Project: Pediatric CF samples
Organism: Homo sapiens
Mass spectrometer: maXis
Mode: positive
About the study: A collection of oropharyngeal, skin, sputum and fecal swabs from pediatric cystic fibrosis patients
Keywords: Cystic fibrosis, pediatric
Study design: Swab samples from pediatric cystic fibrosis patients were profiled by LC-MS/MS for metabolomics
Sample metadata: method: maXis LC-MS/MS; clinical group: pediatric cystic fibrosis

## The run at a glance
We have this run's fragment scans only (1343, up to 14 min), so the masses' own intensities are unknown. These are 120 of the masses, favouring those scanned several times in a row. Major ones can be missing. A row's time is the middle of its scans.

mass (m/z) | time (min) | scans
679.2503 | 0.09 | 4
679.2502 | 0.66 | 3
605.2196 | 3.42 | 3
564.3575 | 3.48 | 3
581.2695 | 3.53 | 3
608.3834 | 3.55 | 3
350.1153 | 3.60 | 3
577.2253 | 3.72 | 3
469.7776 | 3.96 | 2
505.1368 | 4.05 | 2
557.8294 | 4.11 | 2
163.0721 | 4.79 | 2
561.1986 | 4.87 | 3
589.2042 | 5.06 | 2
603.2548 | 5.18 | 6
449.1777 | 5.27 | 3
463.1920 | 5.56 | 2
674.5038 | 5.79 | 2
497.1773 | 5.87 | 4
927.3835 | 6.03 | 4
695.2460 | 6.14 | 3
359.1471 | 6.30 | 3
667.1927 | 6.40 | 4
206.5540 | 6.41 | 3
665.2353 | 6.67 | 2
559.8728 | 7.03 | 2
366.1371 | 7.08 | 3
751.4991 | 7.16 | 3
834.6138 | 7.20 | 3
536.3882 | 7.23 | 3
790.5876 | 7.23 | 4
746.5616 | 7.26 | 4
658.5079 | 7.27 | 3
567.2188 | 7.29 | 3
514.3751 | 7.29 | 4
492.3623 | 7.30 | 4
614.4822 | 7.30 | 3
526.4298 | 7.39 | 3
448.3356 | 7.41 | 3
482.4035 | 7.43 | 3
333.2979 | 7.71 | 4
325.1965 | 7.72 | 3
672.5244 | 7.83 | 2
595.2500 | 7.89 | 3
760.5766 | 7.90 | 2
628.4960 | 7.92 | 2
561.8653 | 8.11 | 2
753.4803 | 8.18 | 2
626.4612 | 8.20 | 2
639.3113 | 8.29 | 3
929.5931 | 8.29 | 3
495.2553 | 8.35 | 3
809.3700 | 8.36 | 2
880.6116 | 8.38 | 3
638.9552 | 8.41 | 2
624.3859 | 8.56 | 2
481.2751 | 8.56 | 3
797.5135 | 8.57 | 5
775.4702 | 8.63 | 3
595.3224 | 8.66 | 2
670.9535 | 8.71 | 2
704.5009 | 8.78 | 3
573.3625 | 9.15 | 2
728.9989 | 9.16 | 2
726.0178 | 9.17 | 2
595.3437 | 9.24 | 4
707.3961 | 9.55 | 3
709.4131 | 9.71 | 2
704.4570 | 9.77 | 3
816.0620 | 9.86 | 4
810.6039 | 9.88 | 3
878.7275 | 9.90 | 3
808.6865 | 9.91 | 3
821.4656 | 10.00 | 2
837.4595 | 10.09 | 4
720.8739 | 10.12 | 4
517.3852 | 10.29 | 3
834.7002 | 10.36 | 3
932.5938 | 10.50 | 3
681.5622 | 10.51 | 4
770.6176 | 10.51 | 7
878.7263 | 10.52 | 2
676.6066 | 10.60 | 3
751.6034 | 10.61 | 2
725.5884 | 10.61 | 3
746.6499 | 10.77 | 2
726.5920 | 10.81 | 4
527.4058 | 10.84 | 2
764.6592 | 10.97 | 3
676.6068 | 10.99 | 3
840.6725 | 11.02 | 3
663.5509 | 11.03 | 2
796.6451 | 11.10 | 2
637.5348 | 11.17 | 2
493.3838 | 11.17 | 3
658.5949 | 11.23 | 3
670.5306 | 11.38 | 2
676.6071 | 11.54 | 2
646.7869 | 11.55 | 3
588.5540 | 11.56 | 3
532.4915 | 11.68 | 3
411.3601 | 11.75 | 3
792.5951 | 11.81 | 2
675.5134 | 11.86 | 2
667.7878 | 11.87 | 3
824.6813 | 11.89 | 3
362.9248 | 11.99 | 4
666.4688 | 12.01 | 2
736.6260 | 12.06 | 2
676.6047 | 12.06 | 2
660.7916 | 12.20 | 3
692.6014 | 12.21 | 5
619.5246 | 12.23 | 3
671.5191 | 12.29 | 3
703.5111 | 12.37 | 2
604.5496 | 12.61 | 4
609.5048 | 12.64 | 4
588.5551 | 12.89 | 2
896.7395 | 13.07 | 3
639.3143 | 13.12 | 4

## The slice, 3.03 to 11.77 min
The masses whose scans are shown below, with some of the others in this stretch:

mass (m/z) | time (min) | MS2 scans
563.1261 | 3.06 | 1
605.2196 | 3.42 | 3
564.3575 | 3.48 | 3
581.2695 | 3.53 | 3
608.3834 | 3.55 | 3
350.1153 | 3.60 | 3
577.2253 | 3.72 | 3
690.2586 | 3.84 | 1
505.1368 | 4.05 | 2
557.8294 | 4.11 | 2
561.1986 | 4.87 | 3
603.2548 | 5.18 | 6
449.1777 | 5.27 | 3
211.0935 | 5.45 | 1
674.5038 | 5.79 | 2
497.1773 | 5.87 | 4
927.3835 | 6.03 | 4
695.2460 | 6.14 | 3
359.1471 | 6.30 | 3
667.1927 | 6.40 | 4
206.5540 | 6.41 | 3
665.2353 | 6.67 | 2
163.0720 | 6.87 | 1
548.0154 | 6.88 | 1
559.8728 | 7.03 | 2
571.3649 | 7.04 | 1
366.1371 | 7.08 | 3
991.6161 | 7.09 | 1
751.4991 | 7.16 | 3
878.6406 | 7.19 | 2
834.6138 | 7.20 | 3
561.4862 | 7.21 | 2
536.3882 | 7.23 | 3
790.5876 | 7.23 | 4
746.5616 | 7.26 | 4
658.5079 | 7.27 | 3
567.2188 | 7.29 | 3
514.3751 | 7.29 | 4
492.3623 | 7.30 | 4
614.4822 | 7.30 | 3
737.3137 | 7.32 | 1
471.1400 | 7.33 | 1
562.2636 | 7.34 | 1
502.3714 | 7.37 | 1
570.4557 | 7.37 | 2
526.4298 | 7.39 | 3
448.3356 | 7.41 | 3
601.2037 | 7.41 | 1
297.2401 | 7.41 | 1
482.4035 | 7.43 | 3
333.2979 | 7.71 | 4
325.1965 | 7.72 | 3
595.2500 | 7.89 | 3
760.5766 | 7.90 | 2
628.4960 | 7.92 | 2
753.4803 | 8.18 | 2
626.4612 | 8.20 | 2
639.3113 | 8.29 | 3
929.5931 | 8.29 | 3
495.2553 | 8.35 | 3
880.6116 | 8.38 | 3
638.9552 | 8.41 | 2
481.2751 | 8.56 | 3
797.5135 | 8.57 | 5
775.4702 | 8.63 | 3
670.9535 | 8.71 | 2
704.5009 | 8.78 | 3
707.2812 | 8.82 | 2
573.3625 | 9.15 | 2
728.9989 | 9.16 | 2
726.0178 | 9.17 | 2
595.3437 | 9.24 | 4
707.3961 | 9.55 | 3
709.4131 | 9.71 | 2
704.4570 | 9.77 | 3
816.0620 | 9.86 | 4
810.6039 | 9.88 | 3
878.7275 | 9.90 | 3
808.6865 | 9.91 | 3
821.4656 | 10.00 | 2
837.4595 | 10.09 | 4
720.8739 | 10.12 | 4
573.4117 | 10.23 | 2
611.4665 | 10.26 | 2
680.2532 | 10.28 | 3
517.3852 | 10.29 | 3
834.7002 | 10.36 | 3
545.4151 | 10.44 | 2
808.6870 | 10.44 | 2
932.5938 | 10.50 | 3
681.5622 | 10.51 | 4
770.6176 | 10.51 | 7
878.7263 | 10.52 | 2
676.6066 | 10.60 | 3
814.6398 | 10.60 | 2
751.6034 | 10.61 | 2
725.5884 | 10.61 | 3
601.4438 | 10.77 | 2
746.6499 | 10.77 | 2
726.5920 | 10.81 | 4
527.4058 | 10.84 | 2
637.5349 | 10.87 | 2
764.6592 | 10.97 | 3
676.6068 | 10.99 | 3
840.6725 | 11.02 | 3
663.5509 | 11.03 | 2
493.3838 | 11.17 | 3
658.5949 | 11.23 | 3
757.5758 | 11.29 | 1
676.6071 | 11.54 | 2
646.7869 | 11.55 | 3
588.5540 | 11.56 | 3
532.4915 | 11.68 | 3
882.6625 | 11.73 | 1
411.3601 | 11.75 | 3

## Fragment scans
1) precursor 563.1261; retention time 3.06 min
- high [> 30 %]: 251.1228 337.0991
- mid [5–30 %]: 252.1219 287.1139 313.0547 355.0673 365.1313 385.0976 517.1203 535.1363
Losses from the precursor: CH2O2 to 517.1203. Candidate ion formulas, none certain: C26H24N2NaO11+ 0.34.

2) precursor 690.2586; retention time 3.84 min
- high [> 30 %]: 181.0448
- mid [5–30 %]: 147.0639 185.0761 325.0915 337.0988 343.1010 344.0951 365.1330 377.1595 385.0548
Tentative composition C30H44NO17+. A better scan would help confirm this. Some main peaks are unassigned, so the spectrum may be mixed.

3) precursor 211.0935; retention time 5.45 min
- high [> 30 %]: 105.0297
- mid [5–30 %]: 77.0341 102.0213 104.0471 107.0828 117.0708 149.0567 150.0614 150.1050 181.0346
Tentative composition C9H16NaO4+. This spectrum alone may not be enough to confirm it.

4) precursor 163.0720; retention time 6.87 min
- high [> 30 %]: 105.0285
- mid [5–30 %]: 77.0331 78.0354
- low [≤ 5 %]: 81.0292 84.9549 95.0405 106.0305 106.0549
Tentative composition C8H12NaO2+. May be an in-source fragment. Some main peaks are unassigned, so the spectrum may be mixed.

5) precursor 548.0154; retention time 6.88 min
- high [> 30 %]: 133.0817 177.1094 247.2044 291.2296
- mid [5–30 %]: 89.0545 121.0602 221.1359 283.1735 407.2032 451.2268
No confident match or formula.

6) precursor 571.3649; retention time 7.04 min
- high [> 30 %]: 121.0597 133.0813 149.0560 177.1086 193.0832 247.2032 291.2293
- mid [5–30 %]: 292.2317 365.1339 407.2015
No annotation.

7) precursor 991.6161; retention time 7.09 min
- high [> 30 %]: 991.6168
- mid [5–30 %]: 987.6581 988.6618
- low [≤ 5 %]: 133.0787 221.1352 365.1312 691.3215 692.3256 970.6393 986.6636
Tentative composition C49H92NaO18+. This ion alone may not settle the call.

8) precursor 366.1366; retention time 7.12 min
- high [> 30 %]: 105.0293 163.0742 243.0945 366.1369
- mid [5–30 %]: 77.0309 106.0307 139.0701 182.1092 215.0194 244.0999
Tentative composition C14H24NO10+. May be an in-source fragment.

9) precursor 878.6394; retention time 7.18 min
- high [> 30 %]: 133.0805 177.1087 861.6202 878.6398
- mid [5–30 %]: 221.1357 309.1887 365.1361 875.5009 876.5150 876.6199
Tentative composition C43H92NO16+. Some main peaks are unassigned, so the spectrum may be mixed.

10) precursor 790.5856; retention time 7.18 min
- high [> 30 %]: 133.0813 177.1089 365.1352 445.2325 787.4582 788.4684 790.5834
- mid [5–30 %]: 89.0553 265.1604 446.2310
Tentative composition C39H84NO14+. A better scan would help confirm this. Some main peaks are unassigned, so the spectrum may be mixed.

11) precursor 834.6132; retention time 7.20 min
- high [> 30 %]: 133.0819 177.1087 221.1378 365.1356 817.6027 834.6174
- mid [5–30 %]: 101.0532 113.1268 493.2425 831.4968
Tentative composition C41H88NO15+. A better scan would help confirm this. Some main peaks are unassigned, so the spectrum may be mixed.

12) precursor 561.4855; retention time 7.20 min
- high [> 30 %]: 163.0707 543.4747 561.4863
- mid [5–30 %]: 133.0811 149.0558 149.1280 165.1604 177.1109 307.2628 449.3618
Tentative composition C36H65O4+.

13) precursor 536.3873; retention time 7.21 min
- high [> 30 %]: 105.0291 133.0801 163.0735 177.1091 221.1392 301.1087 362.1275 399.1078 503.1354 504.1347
Not annotated.

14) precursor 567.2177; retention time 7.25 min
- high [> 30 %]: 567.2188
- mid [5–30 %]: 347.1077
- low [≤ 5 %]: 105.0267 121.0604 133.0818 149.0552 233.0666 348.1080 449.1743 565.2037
Tentative composition C29H36NaO10+. A better scan would help confirm this.

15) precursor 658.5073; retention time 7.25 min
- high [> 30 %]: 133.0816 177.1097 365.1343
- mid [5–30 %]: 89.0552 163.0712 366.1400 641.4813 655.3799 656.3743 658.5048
Ion formula C33H72NO11+; adduct and structure open. A better scan would help confirm this. Some main peaks are unassigned, so the spectrum may be mixed.

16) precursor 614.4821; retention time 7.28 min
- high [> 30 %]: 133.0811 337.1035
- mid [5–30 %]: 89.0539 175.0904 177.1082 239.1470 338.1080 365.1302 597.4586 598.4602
Tentative composition C31H68NO10+.

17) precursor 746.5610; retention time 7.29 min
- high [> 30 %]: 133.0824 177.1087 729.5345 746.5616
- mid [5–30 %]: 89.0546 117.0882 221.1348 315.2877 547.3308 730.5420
Tentative composition C37H80NO13+. A better scan would help confirm this. Some main peaks are unassigned, so the spectrum may be mixed.

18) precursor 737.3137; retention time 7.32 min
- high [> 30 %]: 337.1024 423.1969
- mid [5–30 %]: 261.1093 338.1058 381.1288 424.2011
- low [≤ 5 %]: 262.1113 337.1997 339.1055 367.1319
Not annotated.

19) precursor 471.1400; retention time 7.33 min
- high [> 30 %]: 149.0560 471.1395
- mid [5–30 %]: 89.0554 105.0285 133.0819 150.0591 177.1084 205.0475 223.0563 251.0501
Tentative composition C23H28KO8+. A better scan would help confirm this.

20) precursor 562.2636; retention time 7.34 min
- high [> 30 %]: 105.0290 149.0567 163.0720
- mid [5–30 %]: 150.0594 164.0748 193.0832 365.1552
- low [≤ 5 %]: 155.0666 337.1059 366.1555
Tentative composition C29H40NO10+. This ion alone may not settle the call. Some main peaks are unassigned, so the spectrum may be mixed.

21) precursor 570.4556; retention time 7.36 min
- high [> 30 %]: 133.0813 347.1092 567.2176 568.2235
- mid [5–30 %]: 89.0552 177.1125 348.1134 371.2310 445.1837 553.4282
Ion formula C29H64NO9+; adduct and structure open. A better scan would help confirm this. Some main peaks are unassigned, so the spectrum may be mixed.

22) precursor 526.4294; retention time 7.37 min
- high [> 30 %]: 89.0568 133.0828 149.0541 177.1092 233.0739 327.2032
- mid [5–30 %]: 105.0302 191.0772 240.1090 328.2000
Ion formula C27H60NO8+; adduct and structure open. A better scan would help confirm this. Some main peaks are unassigned, so the spectrum may be mixed.

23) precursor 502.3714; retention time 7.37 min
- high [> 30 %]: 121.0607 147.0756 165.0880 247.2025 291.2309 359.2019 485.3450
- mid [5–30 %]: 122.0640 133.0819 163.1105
Tentative composition C27H52NO7+. A better scan would help confirm this. Some main peaks are unassigned, so the spectrum may be mixed.

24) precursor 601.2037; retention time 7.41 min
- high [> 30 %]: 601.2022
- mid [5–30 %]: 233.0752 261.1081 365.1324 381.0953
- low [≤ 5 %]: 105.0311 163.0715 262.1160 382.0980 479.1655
Tentative composition C32H34NaO10+. This ion alone may not settle the call.
Peak formulas, by exact mass: 601.2022: C32H34NaO10+ (precursor); 479.1655: C25H28NaO8+; 365.1324: C29H17+; 262.1160: C13H19NaO4+•; 261.1081: C13H18NaO4+; 163.0715: C8H12NaO2+; 105.0311: C5H6NaO+

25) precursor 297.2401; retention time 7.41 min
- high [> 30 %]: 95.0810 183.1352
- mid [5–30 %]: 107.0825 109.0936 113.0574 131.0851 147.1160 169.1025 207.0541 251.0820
Ion formula C18H33O3+; adduct and structure open. A better scan would help confirm this. Some main peaks are unassigned, so the spectrum may be mixed.

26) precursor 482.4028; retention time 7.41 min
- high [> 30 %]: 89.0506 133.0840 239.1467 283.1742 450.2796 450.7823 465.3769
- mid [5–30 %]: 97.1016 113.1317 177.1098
Ion formula C25H56NO7+; adduct and structure open. A better scan would help confirm this. Some main peaks are unassigned, so the spectrum may be mixed.

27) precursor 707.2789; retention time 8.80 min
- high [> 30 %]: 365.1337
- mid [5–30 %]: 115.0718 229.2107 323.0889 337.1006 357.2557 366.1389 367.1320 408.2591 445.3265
Candidate ion formulas, none certain: C37H43N2O12+ 0.09.

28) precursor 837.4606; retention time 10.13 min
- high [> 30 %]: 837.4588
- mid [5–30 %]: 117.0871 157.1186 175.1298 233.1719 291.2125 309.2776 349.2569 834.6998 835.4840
Unassigned.

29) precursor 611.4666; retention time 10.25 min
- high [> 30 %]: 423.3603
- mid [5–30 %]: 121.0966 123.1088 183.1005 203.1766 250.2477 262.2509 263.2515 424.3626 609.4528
Ion formula C39H63O5+; adduct and structure open. A better scan would help confirm this.
Peak formulas, by exact mass: 423.3603: C30H47O+; 183.1005: C10H15O3+

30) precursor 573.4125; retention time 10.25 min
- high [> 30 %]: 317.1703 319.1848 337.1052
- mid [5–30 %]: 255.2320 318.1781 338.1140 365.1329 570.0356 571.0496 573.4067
Tentative composition C33H58NaO6+. A better scan would help confirm this.
Peak formulas, by exact mass: 573.4067: C33H58NaO6+ (precursor); 318.1781: C17H27NaO4+•; 317.1703: C17H26NaO4+; 255.2320: C16H31O2+

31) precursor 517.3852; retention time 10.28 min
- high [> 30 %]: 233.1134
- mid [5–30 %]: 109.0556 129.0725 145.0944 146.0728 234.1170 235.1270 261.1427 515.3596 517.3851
Tentative composition C30H54NaO5+. This ion alone may not settle the call.
Peak formulas, by exact mass: 517.3851: C30H54NaO5+ (precursor); 233.1134: C12H18NaO3+

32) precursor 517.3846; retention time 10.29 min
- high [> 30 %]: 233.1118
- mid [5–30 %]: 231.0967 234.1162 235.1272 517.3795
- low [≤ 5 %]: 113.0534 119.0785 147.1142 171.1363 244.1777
Tentative composition C30H54NaO5+. This ion alone may not settle the call. Some main peaks are unassigned, so the spectrum may be mixed.

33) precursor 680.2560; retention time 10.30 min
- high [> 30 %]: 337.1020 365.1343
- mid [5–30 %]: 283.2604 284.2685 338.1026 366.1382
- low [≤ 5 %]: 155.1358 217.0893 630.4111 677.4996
Candidate ion formulas, none certain: C36H39N3NaO9+ 0.08.

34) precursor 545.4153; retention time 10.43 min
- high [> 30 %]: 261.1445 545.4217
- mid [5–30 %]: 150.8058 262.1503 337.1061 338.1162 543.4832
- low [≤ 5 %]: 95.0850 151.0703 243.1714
Likely formula C32H58O5 ([M+Na]+, ion C32H58NaO5+).
Possible structures for C32H58O5 [M+Na]+ (probability): CCCCCCCCCCCCCCCCCC(=O)OC1CCC(C)C23OC(C)C(CC(O)C12C)C3O (in silico) 0.04; CCCCCCCCCCCCCCCCCC(=O)OC1CCC(O)C2CC(=O)OC(C)CCCCC12 (in silico) 0.03; CCCCCCCCCCCCCCCCCOC1OC2OC3(C)CCC4C(C)CCC(C1C)C24OO3 (in silico) 0.03; none of these 0.90
Peak formulas, by exact mass: 545.4217: C32H58NaO5+ (precursor); 261.1445: C14H22NaO3+; 243.1714: C15H24NaO+; 95.0850: C7H11+

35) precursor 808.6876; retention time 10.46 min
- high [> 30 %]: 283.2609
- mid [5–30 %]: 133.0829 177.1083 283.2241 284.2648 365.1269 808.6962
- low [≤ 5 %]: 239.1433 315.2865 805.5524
Tentatively CCCCCCCCCCCCCCCC(=O)OCCOCCOCCOCCOCCOCCOCCOCCOCCCCCCCCCCCCC or a related isomer (C45H90O10, [M+NH4]+). A better scan would help confirm this.
Peak formulas, by exact mass: 283.2609: C18H35O2+; 239.1433: C17H19O+

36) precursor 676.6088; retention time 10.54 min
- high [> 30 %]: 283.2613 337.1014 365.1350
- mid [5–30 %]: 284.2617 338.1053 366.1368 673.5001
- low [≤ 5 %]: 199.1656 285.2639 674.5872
Tentative composition C39H82NO7+.

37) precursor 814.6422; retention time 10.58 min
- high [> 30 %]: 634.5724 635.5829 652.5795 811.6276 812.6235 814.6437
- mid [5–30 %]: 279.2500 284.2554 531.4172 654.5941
Tentative composition C46H88NO10+. A better scan would help confirm this.

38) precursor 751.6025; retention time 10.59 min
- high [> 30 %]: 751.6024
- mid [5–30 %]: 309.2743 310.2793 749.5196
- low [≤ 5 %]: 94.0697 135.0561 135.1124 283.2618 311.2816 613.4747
Low-mass fragments fit 135.1124 C5H15N2O2+.

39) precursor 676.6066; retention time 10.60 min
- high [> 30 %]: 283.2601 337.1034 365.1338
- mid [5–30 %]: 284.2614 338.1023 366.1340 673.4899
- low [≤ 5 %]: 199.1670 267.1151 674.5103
Tentative composition C39H82NO7+.

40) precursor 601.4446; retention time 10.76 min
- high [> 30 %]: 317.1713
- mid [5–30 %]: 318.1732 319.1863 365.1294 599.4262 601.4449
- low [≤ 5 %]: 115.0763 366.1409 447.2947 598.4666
Tentative composition C37H61O6+. A better scan would help confirm this. Some main peaks are unassigned, so the spectrum may be mixed.

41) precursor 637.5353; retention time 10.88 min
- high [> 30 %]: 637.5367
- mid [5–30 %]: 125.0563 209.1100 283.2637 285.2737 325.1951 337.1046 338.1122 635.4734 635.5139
Tentative composition C37H74NaO6+. This ion alone may not settle the call.

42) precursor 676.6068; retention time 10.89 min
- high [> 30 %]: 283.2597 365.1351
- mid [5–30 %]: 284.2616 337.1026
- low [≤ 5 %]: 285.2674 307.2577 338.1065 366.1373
Tentative composition C39H82NO7+. Some main peaks are unassigned, so the spectrum may be mixed.

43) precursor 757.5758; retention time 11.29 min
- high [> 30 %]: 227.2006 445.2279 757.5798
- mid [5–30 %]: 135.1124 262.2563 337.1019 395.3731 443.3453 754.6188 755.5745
Low-mass fragments fit 135.1124 C5H15N2O2+.

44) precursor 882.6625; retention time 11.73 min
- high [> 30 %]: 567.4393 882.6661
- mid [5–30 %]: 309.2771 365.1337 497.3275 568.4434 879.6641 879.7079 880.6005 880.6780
Unknown.

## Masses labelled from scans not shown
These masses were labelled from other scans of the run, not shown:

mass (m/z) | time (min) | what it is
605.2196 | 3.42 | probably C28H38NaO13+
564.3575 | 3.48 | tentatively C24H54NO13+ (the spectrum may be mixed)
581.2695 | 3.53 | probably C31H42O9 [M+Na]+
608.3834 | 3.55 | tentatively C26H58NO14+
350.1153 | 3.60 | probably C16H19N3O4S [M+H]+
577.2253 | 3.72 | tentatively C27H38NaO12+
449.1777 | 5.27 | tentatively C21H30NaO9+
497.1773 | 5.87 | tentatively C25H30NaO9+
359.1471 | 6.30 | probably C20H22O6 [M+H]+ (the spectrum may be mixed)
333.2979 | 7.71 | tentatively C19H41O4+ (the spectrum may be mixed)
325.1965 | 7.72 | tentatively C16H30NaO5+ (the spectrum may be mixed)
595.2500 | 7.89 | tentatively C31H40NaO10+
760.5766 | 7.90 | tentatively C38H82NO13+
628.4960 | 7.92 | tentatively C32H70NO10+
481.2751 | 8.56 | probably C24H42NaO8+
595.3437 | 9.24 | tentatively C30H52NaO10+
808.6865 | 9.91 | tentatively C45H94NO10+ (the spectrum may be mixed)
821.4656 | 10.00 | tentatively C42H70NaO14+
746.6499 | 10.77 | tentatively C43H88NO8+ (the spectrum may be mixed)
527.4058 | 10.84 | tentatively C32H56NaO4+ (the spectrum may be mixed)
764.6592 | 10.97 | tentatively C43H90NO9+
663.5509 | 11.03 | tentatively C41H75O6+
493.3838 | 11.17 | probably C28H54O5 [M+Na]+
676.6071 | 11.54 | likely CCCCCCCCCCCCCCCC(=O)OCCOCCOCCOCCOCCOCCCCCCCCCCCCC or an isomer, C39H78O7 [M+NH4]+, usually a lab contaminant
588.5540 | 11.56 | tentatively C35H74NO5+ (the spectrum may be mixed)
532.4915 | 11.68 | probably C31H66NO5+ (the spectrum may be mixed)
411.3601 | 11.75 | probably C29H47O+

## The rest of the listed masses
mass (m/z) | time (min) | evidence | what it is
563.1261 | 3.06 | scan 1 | unknown
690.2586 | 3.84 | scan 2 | tentatively C30H44NO17+ (the spectrum may be mixed)
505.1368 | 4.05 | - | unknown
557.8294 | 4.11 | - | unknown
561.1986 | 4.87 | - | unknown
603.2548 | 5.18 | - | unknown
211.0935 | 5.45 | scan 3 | tentatively C9H16NaO4+
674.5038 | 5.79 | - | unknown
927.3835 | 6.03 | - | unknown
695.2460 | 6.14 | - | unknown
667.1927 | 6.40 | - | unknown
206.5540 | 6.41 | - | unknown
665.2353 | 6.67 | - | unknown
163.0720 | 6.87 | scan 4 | tentatively C8H12NaO2+ (the spectrum may be mixed)
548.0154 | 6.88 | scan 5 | unknown
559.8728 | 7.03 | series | probably an ethoxylated polymer, one of a series 44.026 Da apart in neutral mass
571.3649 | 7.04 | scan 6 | unknown
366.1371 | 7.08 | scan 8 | tentatively C14H24NO10+
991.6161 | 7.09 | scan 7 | tentatively C49H92NaO18+
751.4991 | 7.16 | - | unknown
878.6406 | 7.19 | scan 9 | tentatively C43H92NO16+ (the spectrum may be mixed)
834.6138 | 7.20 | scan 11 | tentatively C41H88NO15+ (the spectrum may be mixed)
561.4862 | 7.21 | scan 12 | tentatively C36H65O4+
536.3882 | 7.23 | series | probably an ethoxylated polymer, one of a series 44.026 Da apart in neutral mass
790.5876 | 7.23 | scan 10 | tentatively C39H84NO14+ (the spectrum may be mixed)
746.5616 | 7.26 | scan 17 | tentatively C37H80NO13+ (the spectrum may be mixed)
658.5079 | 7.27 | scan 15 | probably C33H72NO11+ (the spectrum may be mixed), in a PEG-type series, so probably a contaminant
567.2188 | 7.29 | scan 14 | tentatively C29H36NaO10+
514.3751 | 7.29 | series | probably an ethoxylated polymer, one of a series 44.026 Da apart in neutral mass
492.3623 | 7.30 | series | probably an ethoxylated polymer, one of a series 44.026 Da apart in neutral mass
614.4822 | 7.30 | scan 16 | tentatively C31H68NO10+, in a PEG-type series, so probably a contaminant
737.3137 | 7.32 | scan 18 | unknown
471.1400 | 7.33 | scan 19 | tentatively C23H28KO8+
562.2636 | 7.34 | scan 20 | tentatively C29H40NO10+ (the spectrum may be mixed)
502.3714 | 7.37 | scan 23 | tentatively C27H52NO7+ (the spectrum may be mixed)
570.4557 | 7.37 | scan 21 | probably C29H64NO9+ (the spectrum may be mixed), in a PEG-type series, so probably a contaminant
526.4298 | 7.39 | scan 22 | probably C27H60NO8+ (the spectrum may be mixed), in a PEG-type series, so probably a contaminant
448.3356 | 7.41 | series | probably an ethoxylated polymer, one of a series 44.026 Da apart in neutral mass
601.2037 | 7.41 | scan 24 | tentatively C32H34NaO10+
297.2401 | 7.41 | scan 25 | probably C18H33O3+ (the spectrum may be mixed)
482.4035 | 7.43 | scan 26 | probably C25H56NO7+ (the spectrum may be mixed), in a PEG-type series, so probably a contaminant
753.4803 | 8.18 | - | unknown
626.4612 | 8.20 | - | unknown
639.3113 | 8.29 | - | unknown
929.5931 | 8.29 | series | probably an ethoxylated polymer, one of a series 44.026 Da apart in neutral mass
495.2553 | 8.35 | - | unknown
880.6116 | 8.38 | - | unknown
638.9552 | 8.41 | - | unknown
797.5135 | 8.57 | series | probably an ethoxylated polymer, one of a series 44.026 Da apart in neutral mass
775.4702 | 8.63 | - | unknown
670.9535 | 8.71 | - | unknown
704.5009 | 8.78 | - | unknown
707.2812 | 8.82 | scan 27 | unknown
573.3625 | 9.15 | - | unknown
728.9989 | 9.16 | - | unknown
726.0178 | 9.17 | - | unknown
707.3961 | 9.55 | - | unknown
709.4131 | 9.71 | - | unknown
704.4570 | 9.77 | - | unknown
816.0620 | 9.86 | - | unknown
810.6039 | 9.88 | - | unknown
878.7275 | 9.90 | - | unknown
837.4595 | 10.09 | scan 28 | unknown
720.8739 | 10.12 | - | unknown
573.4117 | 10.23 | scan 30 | tentatively C33H58NaO6+
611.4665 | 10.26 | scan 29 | probably C39H63O5+
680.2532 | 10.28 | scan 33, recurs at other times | unknown (perhaps background, or a peak's tail)
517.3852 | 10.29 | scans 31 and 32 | tentatively C30H54NaO5+
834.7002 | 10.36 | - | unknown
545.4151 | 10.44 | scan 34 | probably C32H58O5 [M+Na]+
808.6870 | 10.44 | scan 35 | tentatively CCCCCCCCCCCCCCCC(=O)OCCOCCOCCOCCOCCOCCOCCOCCOCCCCCCCCCCCCC or an isomer, C45H90O10 [M+NH4]+, usually a lab contaminant
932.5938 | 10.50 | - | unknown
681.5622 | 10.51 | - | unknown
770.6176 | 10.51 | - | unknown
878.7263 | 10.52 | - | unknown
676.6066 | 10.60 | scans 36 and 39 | tentatively C39H82NO7+
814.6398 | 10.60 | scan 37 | tentatively C46H88NO10+
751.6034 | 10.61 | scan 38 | unknown
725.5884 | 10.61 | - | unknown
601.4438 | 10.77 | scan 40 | tentatively C37H61O6+ (the spectrum may be mixed)
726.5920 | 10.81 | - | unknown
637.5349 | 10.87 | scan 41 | tentatively C37H74NaO6+
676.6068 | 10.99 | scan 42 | tentatively C39H82NO7+ (the spectrum may be mixed)
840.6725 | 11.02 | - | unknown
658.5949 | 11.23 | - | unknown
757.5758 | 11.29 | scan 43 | unknown
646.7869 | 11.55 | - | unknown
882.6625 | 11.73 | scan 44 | unknown